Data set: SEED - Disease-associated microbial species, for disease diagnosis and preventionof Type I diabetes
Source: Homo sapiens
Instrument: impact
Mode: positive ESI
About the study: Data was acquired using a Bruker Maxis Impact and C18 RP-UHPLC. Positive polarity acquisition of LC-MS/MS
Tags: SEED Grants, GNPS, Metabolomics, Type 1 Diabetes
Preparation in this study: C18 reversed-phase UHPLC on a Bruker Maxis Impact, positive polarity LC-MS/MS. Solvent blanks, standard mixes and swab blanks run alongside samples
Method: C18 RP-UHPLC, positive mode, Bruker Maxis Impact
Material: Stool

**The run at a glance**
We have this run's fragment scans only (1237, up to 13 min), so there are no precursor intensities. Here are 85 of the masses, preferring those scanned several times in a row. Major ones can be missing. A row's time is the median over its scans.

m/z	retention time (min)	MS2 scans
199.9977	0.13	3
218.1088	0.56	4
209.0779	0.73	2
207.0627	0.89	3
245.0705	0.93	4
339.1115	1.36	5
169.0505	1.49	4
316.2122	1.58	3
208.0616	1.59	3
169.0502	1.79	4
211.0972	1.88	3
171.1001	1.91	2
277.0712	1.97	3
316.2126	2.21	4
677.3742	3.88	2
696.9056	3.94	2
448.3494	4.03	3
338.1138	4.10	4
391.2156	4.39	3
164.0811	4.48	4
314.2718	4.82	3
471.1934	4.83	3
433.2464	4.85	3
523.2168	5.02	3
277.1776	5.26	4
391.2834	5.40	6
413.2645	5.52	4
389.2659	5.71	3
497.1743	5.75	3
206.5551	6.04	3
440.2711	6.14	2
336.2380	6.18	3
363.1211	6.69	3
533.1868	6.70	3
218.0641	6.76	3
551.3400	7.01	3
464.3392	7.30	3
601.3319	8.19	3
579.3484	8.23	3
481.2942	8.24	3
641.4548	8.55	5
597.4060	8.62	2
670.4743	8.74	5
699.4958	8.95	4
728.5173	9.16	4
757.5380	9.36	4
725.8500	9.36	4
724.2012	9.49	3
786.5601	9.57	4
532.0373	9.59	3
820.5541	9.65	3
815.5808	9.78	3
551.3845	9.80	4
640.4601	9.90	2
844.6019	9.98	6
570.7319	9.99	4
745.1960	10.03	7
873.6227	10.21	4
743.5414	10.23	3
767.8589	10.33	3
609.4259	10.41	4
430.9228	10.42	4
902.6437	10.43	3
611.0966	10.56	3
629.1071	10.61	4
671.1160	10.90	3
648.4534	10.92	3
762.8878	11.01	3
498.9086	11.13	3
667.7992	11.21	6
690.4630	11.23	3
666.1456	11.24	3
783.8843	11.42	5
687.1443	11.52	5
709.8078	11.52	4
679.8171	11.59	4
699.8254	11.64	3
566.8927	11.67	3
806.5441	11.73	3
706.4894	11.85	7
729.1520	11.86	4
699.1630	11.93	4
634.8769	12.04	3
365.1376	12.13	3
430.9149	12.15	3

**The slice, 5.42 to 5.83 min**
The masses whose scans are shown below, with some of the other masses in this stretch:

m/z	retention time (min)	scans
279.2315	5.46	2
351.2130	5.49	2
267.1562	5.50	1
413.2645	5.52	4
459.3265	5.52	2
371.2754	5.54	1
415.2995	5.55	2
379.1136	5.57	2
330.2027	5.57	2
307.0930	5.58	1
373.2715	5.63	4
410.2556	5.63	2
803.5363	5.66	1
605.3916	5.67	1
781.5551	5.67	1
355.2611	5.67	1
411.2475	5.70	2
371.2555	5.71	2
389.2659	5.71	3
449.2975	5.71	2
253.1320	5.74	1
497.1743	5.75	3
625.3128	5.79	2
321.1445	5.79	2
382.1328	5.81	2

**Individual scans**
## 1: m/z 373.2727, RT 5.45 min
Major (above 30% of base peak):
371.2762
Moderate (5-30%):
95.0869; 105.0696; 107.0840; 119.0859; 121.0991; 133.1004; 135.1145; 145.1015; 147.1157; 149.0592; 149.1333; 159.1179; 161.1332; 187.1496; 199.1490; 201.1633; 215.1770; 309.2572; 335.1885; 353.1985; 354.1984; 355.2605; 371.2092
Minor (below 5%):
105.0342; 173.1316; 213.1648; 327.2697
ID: Best ion formula, uncertain: C24H37O3+. Some main peaks are unassigned, so the spectrum may be mixed.

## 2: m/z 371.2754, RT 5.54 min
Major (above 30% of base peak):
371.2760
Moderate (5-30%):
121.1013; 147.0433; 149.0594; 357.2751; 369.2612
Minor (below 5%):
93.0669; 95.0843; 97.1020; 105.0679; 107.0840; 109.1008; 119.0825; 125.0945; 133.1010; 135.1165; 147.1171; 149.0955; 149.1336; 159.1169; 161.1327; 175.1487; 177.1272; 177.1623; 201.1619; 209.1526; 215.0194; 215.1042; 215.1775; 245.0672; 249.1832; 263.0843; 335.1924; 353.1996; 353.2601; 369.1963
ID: Low-mass fragments fit 149.1336 C11H17+, 97.1020 C7H13+.

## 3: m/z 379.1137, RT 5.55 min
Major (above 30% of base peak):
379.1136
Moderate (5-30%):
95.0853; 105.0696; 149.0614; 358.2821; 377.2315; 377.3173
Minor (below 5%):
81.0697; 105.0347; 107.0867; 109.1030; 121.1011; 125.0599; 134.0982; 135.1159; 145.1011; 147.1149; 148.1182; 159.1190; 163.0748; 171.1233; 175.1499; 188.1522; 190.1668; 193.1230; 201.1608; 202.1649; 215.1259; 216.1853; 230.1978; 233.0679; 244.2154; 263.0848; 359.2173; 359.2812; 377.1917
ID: Low-mass fragments fit 109.1030 C8H13+, 107.0867 C8H11+.

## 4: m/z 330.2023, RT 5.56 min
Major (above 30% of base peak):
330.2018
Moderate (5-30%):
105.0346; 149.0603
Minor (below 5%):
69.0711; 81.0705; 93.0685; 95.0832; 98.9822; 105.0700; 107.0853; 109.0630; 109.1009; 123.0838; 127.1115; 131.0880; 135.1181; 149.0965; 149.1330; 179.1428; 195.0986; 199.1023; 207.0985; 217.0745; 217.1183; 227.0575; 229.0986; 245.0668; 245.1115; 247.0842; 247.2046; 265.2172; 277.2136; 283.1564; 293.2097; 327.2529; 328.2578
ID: Low-mass fragments fit 135.1181 C10H15+, 81.0705 C6H9+, 69.0711 C5H9+. Ranked ion formulas (unconfirmed): C15H28N3O5+ 0.12.

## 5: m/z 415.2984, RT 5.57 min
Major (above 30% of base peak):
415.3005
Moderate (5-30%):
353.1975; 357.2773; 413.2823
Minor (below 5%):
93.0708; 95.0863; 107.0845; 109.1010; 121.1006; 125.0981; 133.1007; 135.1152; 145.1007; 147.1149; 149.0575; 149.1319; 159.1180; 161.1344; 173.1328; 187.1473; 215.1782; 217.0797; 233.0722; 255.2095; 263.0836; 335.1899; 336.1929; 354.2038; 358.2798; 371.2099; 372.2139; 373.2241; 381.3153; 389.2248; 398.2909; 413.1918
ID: Low-mass fragments fit 125.0981 C8H13O+, 95.0863 C7H11+, 93.0708 C7H9+.

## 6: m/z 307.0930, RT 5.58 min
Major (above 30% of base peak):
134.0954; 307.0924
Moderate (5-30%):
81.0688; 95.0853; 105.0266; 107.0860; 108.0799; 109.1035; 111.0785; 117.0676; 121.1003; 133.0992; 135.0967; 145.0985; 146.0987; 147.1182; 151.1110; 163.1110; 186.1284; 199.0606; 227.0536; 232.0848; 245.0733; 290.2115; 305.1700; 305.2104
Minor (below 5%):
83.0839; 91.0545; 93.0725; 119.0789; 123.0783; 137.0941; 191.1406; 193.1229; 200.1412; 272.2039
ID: Ranked ion formulas (unconfirmed): C14H15N2O6+ 0.30.

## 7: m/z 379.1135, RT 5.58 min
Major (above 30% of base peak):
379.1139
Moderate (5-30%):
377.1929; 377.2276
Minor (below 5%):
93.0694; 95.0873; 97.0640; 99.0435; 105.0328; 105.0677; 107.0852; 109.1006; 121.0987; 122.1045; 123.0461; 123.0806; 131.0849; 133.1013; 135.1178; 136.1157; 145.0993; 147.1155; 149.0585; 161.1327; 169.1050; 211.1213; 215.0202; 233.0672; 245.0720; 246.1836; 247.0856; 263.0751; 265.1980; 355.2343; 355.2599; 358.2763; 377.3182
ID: Low-mass fragments fit 135.1178 C10H15+, 95.0873 C7H11+.

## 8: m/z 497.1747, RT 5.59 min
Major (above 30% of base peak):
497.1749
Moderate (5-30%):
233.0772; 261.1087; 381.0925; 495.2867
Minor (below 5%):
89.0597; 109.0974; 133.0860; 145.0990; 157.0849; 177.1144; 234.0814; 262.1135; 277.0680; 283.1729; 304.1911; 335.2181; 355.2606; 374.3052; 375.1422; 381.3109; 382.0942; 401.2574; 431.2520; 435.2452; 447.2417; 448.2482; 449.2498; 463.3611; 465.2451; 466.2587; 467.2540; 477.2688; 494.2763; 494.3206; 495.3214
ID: Best ion formula, uncertain: C25H30NaO9+. This scan alone may not settle the call.

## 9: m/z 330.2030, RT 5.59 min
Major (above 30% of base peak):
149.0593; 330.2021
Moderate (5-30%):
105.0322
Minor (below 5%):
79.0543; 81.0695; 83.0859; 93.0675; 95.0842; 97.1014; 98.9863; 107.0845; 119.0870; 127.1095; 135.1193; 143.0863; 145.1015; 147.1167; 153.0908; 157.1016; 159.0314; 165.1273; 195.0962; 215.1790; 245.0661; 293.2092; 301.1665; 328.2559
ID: Low-mass fragments fit 97.1014 C7H13+, 83.0859 C6H11+.

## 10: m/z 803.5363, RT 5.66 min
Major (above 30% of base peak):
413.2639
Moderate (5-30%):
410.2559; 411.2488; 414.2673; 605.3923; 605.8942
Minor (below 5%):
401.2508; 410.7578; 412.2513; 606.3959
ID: Ion formula C48H76NaO8+; adduct and structure open. Class: Steroids and steroid derivatives.
Fragment ions:
  413.2639 C24H38NaO4+

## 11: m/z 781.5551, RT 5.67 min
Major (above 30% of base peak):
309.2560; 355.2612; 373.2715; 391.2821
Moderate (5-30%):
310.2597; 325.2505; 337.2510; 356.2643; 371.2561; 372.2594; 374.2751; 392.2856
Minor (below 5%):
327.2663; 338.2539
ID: Ion formula C48H77O8+; adduct and structure open. Class: Steroids and steroid derivatives.
Fragment ions:
  309.2560 C23H33+
  325.2505 C23H33O+
  327.2663 C23H35O+
  337.2510 C24H33O+
  355.2612 C24H35O2+
  371.2561 C24H35O3+
  373.2715 C24H37O3+
  391.2821 C24H39O4+

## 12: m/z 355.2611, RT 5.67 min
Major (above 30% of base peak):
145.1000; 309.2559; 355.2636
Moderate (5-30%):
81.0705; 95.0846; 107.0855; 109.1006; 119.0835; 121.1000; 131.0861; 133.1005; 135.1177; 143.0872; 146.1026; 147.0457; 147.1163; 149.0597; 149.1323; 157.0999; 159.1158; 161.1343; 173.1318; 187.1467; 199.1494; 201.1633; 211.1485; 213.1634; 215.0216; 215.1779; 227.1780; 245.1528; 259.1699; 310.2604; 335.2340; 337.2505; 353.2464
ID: Ion formula C24H35O2+; adduct and structure open. Class: Steroids and steroid derivatives.
Fragment ions:
  81.0705 C6H9+
  95.0846 C7H11+
  107.0855 C8H11+
  109.1006 C8H13+
  121.1000 C9H13+
  131.0861 C10H11+
  133.1005 C10H13+
  135.1177 C10H15+
  143.0872 C11H11+
  145.1000 C11H13+
  147.0457 C9H7O2+
  147.1163 C11H15+
  149.0597 C9H9O2+
  149.1323 C11H17+
  157.0999 C12H13+
  159.1158 C12H15+
  161.1343 C12H17+
  173.1318 C13H17+
  187.1467 C14H19+
  199.1494 C15H19+
  201.1633 C15H21+
  211.1485 C16H19+
  213.1634 C16H21+
  215.1779 C16H23+
  227.1780 C17H23+
  245.1528 C16H21O2+
  259.1699 C17H23O2+
  309.2559 C23H33+
  337.2505 C24H33O+
  355.2636 C24H35O2+ precursor

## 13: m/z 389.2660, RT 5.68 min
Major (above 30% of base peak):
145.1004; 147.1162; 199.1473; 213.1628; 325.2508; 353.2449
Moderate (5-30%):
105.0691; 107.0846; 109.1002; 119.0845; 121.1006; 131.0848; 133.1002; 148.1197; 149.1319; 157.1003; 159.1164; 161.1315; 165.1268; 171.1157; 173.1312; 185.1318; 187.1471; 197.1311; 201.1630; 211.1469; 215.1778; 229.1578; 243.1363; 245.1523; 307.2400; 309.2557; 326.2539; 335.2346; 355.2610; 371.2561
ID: Ion formula C24H37O4+; adduct and structure open. Class: Steroids and steroid derivatives. This scan alone may not settle the call.
Fragment ions:
  105.0691 C8H9+
  107.0846 C8H11+
  109.1002 C8H13+
  119.0845 C9H11+
  121.1006 C9H13+
  131.0848 C10H11+
  133.1002 C10H13+
  145.1004 C11H13+
  147.1162 C11H15+
  149.1319 C11H17+
  157.1003 C12H13+
  159.1164 C12H15+
  161.1315 C12H17+
  165.1268 C11H17O+
  171.1157 C13H15+
  173.1312 C13H17+
  185.1318 C14H17+
  187.1471 C14H19+
  197.1311 C15H17+
  199.1473 C15H19+
  201.1630 C15H21+
  211.1469 C16H19+
  213.1628 C16H21+
  215.1778 C16H23+
  229.1578 C16H21O+
  243.1363 C16H19O2+
  245.1523 C16H21O2+
  307.2400 C23H31+
  309.2557 C23H33+
  325.2508 C23H33O+
  335.2346 C24H31O+
  353.2449 C24H33O2+
  371.2561 C24H35O3+

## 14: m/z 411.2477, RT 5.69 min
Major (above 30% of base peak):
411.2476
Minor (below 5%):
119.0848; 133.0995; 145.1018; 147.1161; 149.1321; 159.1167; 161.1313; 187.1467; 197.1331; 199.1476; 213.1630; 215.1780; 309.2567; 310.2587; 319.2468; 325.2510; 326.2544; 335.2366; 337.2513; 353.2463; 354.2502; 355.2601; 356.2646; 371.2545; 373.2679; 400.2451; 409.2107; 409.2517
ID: [M+Na]+ of C24H36O4; a weak lead is 3,12-Diketocholanic acid, CC(CCC(=O)O)C1CCC2C3CCC4CC(=O)CCC4(C)C3CC(=O)C12C or something close to it. This scan alone may not settle the call.
Ranked candidates for C24H36O4 [M+Na]+:
  3,12-Diketocholanic acid, CC(CCC(=O)O)C1CCC2C3CCC4CC(=O)CCC4(C)C3CC(=O)C12C 0.36
  3,7-Diketocholanic acid, CC(CCC(=O)O)C1CCC2C3C(=O)CC4CC(=O)CCC4(C)C3CCC12C 0.05
  none of these 0.59
Fragment ions:
  145.1018 C11H13+
  159.1167 C12H15+
  197.1331 C15H17+
  325.2510 C21H34NaO+
  337.2513 C22H34NaO+
  411.2476 C24H36NaO4+ precursor

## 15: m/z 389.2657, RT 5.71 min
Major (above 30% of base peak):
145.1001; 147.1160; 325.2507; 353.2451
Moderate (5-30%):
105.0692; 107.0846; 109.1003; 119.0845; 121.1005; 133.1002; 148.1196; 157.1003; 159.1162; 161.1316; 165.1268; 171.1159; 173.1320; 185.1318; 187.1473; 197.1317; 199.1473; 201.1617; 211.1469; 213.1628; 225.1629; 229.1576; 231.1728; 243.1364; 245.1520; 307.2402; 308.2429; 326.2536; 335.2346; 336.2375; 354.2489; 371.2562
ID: Appears at about the same time as scan 14, and the two masses fit one molecule, C24H36O4, as [M+Na]+ there and [M+H]+ here. That would make the ion C24H37O4+.
Fragment ions:
  105.0692 C8H9+
  107.0846 C8H11+
  109.1003 C8H13+
  119.0845 C9H11+
  121.1005 C9H13+
  133.1002 C10H13+
  145.1001 C11H13+
  147.1160 C11H15+
  157.1003 C12H13+
  159.1162 C12H15+
  161.1316 C12H17+
  165.1268 C11H17O+
  171.1159 C13H15+
  173.1320 C13H17+
  185.1318 C14H17+
  187.1473 C14H19+
  197.1317 C15H17+
  199.1473 C15H19+
  201.1617 C15H21+
  211.1469 C16H19+
  213.1628 C16H21+
  225.1629 C17H21+
  229.1576 C16H21O+
  231.1728 C16H23O+
  243.1364 C16H19O2+
  245.1520 C16H21O2+
  307.2402 C23H31+
  325.2507 C23H33O+
  335.2346 C24H31O+
  353.2451 C24H33O2+
  371.2562 C24H35O3+

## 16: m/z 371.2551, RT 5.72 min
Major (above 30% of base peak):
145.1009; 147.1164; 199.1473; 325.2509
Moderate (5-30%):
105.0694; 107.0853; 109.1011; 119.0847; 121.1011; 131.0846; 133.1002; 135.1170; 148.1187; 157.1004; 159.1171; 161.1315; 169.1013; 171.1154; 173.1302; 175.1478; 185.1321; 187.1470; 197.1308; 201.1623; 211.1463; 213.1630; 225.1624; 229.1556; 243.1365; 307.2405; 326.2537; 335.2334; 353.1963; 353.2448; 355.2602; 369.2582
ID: Elutes with scan 14, and together they fit one molecule, C24H36O4, as [M+Na]+ there and [M+H-H2O]+ here. The ion is then C24H35O3+.
Fragment ions:
  105.0694 C8H9+
  107.0853 C8H11+
  109.1011 C8H13+
  119.0847 C9H11+
  121.1011 C9H13+
  131.0846 C10H11+
  133.1002 C10H13+
  135.1170 C10H15+
  145.1009 C11H13+
  147.1164 C11H15+
  157.1004 C12H13+
  159.1171 C12H15+
  161.1315 C12H17+
  169.1013 C13H13+
  171.1154 C13H15+
  175.1478 C13H19+
  185.1321 C14H17+
  187.1470 C14H19+
  197.1308 C15H17+
  199.1473 C15H19+
  201.1623 C15H21+
  211.1463 C16H19+
  213.1630 C16H21+
  225.1624 C17H21+
  243.1365 C16H19O2+
  307.2405 C23H31+
  325.2509 C23H33O+
  335.2334 C24H31O+
  353.2448 C24H33O2+

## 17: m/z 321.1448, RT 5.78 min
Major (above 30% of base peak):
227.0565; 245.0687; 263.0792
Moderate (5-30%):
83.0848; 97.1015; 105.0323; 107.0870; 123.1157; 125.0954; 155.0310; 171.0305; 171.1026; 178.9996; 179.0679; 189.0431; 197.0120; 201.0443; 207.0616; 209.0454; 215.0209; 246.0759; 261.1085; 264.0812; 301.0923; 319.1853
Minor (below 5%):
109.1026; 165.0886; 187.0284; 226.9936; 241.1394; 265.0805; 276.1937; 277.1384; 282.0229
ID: Low-mass fragments fit 107.0870 C8H11+, 97.1015 C7H13+, 83.0848 C6H11+. Ranked ion formulas (unconfirmed): C16H21N2O5+ 0.17.

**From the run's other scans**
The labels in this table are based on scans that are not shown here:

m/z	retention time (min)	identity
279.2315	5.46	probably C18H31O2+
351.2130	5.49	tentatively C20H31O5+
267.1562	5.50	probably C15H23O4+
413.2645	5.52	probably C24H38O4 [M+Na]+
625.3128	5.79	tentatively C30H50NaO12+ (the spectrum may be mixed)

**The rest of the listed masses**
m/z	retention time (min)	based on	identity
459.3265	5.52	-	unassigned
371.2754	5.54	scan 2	unassigned
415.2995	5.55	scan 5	unassigned
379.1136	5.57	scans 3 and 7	unassigned
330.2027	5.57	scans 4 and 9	unassigned
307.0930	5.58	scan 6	unassigned
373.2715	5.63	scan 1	tentatively C24H37O3+ (the spectrum may be mixed)
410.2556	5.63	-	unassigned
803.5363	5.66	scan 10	C48H76NaO8+
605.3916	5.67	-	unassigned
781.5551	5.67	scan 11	C48H77O8+
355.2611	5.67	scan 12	C24H35O2+
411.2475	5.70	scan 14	tentatively 3,12-Diketocholanic acid or an isomer, C24H36O4 [M+Na]+
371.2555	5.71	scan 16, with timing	probably [M+H-H2O]+ of the molecule that gives 411.2475 (tentatively 3,12-Diketocholanic acid or an isomer)
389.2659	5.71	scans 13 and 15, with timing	probably [M+H]+ of the molecule that gives 411.2475 (tentatively 3,12-Diketocholanic acid or an isomer)
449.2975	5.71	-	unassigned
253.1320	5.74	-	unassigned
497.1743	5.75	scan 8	tentatively C25H30NaO9+
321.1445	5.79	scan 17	unassigned
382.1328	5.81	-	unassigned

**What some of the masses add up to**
- At 5.70 min, 3 masses probably come from one molecule, tentatively 3,12-Diketocholanic acid or an isomer (C24H36O4): 411.2475 [M+Na]+, 389.2659 [M+H]+ and 371.2555 [M+H-H2O]+.